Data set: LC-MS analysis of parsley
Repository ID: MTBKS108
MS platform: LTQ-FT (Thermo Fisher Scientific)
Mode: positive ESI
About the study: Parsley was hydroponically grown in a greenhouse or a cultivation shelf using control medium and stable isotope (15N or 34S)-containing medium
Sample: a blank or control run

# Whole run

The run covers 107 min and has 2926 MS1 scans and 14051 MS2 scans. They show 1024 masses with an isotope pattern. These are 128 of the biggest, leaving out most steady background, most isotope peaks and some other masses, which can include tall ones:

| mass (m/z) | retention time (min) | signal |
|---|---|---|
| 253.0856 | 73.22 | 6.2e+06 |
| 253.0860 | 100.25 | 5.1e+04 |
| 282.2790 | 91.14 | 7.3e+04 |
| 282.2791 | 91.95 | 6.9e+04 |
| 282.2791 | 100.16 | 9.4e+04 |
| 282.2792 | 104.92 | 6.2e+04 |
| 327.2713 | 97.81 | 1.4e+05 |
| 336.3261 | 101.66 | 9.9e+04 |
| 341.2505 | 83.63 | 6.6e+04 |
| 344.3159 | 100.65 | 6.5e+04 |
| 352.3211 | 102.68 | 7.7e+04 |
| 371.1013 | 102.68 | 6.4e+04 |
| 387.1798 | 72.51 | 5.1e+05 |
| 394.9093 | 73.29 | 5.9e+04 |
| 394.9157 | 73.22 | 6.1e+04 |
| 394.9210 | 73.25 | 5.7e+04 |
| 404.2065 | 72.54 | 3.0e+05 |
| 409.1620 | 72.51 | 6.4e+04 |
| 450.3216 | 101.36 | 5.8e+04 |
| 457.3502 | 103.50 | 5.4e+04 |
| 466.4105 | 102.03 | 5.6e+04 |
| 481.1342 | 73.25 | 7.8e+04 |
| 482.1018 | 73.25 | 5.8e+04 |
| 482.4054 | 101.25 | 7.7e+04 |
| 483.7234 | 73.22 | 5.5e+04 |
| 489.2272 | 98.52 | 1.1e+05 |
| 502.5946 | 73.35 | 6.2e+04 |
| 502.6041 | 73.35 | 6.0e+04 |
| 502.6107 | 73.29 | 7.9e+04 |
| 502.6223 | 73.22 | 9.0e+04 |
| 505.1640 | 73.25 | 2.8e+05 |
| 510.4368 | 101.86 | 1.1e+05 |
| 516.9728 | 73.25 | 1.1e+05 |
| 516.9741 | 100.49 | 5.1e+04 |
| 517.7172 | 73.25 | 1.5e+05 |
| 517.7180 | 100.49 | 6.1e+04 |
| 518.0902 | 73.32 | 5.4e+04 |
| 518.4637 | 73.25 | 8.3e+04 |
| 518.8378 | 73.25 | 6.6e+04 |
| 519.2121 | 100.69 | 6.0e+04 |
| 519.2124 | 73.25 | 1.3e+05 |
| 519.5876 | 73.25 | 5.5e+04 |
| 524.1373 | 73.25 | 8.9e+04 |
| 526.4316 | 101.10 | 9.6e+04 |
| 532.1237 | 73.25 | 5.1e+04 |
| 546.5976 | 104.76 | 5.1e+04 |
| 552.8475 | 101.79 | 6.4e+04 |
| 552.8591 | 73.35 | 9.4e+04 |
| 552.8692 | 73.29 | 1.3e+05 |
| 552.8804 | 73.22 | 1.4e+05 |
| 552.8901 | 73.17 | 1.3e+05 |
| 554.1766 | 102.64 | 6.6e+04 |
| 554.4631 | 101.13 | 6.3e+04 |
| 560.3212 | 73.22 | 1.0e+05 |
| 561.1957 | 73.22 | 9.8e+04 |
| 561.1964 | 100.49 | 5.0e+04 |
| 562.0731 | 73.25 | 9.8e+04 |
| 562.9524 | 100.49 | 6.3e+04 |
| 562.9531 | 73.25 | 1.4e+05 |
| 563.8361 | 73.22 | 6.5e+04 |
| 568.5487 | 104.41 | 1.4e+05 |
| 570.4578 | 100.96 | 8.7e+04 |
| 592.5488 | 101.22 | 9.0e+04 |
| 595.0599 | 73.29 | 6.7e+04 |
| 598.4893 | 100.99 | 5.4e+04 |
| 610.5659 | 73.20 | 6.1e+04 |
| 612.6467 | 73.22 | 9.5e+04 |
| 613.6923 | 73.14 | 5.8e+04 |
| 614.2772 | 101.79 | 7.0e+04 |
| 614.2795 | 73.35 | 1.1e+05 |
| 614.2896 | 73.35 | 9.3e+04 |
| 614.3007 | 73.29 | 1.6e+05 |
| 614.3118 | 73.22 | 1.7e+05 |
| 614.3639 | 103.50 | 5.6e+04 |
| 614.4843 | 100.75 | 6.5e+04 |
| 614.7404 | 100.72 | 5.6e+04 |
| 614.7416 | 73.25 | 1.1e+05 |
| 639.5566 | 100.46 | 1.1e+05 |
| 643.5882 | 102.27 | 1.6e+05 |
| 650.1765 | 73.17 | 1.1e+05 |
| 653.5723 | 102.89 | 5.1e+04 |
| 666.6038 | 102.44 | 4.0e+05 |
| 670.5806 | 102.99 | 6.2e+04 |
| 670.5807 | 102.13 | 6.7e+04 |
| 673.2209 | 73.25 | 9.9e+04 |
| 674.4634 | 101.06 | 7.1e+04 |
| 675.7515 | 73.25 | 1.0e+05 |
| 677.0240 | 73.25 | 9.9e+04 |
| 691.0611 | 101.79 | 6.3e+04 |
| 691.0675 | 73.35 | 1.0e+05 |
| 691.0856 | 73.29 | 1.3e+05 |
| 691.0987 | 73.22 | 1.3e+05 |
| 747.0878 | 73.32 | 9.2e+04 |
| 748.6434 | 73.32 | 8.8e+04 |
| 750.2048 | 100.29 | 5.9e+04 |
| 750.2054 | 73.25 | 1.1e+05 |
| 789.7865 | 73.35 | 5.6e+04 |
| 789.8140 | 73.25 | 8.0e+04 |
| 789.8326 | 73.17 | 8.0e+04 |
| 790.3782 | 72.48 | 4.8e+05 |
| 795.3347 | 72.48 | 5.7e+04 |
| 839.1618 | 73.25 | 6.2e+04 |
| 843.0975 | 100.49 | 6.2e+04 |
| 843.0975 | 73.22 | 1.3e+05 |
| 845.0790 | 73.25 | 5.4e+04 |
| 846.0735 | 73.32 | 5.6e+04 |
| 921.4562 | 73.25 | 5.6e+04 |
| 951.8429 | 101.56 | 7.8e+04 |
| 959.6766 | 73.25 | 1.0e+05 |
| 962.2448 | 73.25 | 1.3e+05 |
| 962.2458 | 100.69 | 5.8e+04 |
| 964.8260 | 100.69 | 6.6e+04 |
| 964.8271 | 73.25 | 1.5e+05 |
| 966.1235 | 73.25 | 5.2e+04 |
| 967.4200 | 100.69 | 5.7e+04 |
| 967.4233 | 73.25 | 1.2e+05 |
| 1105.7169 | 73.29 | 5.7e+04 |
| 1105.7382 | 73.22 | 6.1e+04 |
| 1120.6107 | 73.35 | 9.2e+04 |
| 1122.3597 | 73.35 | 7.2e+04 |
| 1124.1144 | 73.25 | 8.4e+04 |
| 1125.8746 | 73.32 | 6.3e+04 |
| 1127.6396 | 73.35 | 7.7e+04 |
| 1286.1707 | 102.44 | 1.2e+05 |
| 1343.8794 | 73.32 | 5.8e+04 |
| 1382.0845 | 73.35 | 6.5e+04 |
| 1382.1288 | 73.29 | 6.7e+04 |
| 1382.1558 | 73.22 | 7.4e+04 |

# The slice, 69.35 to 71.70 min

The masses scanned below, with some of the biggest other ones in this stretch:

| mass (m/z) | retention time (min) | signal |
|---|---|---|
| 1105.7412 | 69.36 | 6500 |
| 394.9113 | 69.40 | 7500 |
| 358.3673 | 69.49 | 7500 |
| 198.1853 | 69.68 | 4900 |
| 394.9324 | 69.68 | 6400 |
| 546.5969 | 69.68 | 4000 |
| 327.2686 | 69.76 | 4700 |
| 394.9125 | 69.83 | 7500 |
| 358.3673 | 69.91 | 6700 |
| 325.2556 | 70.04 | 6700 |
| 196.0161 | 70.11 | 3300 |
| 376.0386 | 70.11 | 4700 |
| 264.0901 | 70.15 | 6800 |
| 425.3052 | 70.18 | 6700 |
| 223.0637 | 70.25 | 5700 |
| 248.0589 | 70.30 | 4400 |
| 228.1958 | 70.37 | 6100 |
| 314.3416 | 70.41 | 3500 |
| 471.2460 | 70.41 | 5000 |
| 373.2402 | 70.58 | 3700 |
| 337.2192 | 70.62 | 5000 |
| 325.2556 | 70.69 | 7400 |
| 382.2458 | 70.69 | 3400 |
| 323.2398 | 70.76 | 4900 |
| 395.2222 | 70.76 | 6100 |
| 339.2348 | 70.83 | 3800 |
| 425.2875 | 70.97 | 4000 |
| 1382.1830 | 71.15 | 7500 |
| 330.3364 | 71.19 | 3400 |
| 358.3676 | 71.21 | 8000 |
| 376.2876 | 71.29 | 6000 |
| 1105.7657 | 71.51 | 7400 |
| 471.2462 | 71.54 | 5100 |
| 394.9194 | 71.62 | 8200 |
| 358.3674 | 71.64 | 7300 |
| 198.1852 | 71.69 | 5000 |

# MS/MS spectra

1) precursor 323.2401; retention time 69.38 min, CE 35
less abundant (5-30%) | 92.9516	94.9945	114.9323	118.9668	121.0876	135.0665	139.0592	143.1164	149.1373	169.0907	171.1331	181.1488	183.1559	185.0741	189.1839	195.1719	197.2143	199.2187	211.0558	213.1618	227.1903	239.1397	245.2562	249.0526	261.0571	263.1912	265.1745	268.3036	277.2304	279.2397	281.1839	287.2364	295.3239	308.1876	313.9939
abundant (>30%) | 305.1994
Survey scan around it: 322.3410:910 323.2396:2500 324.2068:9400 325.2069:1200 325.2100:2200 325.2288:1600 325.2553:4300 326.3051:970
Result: No annotation.

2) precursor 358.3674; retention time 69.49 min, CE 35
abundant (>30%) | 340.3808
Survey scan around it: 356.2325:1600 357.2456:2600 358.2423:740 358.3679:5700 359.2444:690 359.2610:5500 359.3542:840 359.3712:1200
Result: Tentative composition C22H48NO2+. Much of the strong signal is not assigned to this ion.

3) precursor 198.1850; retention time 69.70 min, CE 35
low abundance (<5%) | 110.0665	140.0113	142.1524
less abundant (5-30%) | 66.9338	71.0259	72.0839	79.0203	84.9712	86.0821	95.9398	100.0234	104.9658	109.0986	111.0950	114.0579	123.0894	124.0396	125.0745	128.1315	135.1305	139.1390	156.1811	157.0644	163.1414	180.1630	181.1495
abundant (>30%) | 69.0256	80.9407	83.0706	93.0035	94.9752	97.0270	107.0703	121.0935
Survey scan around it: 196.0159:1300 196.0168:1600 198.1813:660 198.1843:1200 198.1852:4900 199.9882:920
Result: Unknown.

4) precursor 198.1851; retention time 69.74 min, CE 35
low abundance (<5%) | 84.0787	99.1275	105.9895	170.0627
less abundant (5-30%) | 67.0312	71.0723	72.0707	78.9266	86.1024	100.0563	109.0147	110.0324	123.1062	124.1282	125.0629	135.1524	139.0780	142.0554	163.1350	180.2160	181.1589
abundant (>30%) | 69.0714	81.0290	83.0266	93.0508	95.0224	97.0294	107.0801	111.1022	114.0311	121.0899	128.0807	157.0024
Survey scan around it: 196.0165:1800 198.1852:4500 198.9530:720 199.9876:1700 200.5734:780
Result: Tentative composition C12H24NO+. Much of the strong signal is not assigned to this ion.

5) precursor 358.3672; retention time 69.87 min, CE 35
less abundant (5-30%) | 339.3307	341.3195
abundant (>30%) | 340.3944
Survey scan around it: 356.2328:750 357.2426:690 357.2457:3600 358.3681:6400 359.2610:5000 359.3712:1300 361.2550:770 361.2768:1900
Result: Tentative composition C22H48NO2+. This scan alone may not settle the call. Much of the strong signal is not assigned to this ion.

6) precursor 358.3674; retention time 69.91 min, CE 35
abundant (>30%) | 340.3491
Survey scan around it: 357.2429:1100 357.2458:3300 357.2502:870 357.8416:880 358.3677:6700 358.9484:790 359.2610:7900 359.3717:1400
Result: Tentative composition C22H48NO2+. Much of the strong signal is not assigned to this ion.

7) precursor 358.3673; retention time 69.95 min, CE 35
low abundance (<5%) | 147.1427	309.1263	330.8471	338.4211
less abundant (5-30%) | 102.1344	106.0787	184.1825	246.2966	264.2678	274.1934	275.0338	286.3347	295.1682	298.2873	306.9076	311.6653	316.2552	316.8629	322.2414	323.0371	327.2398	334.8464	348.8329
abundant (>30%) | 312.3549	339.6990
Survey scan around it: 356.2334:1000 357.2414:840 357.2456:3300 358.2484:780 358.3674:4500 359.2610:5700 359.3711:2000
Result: Tentative composition C22H48NO2+. This scan alone may not settle the call. Much of the strong signal is not assigned to this ion.

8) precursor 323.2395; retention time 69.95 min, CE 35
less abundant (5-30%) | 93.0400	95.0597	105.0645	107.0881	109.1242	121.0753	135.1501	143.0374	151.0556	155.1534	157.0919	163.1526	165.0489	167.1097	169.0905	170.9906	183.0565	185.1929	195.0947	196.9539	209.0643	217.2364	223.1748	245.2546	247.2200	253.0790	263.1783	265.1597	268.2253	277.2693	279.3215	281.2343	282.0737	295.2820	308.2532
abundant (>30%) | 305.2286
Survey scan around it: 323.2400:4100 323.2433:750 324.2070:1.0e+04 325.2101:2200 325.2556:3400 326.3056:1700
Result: Neutral losses: H2O to 305.2286. Fragments with one fitting formula: 95.0597 C5H7N2+.

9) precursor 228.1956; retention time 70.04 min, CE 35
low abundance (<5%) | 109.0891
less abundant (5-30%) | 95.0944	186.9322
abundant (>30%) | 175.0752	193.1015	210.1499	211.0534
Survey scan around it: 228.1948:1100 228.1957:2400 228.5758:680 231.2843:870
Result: Tentative composition C13H26NO2+. Much of the strong signal is not assigned to this ion.

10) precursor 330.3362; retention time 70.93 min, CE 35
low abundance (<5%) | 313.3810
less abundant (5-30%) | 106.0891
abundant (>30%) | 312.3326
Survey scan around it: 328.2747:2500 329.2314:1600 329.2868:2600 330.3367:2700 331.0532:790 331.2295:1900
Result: Tentative composition C20H44NO2+. Much of the strong signal is not assigned to this ion.

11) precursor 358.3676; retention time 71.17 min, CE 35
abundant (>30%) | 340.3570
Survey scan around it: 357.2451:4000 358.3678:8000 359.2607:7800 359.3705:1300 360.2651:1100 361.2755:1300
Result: The ion is C22H48NO2+.
Assigned peaks:
  340.3570 C22H46NO+

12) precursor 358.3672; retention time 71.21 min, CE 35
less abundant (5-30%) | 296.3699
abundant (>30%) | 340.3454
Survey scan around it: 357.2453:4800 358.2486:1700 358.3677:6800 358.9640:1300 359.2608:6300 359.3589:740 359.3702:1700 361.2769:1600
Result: Tentative composition C22H48NO2+. Much of the strong signal is not assigned to this ion.

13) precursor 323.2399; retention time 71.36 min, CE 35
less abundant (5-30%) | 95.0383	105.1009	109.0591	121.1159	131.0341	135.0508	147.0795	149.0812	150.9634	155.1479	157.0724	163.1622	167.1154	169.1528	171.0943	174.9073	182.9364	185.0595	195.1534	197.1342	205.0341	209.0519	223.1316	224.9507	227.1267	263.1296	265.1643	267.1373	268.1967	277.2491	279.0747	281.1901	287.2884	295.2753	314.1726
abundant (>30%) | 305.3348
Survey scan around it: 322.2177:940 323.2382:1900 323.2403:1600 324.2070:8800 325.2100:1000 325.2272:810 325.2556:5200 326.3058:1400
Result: No confident match or formula.

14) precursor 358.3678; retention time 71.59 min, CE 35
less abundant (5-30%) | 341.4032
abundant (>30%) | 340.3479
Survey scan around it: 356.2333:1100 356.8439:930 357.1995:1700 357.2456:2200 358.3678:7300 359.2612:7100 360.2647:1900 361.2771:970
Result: Tentative composition C22H48NO2+. Much of the strong signal is not assigned to this ion.

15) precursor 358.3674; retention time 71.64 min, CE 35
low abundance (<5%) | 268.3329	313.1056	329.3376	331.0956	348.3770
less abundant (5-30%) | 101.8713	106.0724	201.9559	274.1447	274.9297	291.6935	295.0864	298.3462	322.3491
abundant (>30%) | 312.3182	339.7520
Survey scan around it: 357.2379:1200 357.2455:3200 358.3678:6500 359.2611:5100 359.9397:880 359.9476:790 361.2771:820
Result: Tentative composition C22H48NO2+. Much of the strong signal is not assigned to this ion.

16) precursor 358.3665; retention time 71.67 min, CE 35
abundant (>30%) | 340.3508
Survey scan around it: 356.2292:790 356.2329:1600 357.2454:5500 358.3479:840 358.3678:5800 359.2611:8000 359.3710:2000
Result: Tentative composition C22H48NO2+. This scan alone may not settle the call.

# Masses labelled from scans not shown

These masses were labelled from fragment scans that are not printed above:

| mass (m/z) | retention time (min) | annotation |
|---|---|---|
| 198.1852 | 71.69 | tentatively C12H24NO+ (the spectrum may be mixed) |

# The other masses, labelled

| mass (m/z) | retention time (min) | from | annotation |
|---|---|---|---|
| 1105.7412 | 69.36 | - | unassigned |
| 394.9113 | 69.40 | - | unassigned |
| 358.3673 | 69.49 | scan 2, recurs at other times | tentatively C22H48NO2+ (the spectrum may be mixed) (perhaps background, or a peak's tail) |
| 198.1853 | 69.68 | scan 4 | tentatively C12H24NO+ (the spectrum may be mixed) |
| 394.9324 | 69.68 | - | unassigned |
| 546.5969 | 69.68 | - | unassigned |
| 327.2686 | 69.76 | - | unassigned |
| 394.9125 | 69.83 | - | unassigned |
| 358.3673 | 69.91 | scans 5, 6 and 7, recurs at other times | tentatively C22H48NO2+ (the spectrum may be mixed) (perhaps background, or a peak's tail) |
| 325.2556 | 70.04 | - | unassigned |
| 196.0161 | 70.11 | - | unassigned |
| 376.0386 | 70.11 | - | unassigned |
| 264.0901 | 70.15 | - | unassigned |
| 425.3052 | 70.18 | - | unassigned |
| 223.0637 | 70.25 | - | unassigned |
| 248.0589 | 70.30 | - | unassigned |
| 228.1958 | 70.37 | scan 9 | tentatively C13H26NO2+ (the spectrum may be mixed) |
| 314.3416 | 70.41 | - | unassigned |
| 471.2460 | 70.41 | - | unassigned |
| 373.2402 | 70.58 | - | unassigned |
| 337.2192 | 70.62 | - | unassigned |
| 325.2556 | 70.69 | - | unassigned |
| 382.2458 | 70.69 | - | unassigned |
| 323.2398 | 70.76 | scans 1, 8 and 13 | unassigned |
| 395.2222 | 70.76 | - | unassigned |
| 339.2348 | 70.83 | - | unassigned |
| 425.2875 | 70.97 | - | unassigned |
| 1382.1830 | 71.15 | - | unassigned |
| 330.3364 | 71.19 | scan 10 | tentatively C20H44NO2+ (the spectrum may be mixed) |
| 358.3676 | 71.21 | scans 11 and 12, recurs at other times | C22H48NO2+ (perhaps background, or a peak's tail) |
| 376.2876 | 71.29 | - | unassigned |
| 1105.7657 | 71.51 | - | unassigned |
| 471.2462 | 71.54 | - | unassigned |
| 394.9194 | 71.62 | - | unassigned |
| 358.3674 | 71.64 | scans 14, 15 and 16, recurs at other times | tentatively C22H48NO2+ (the spectrum may be mixed) (perhaps background, or a peak's tail) |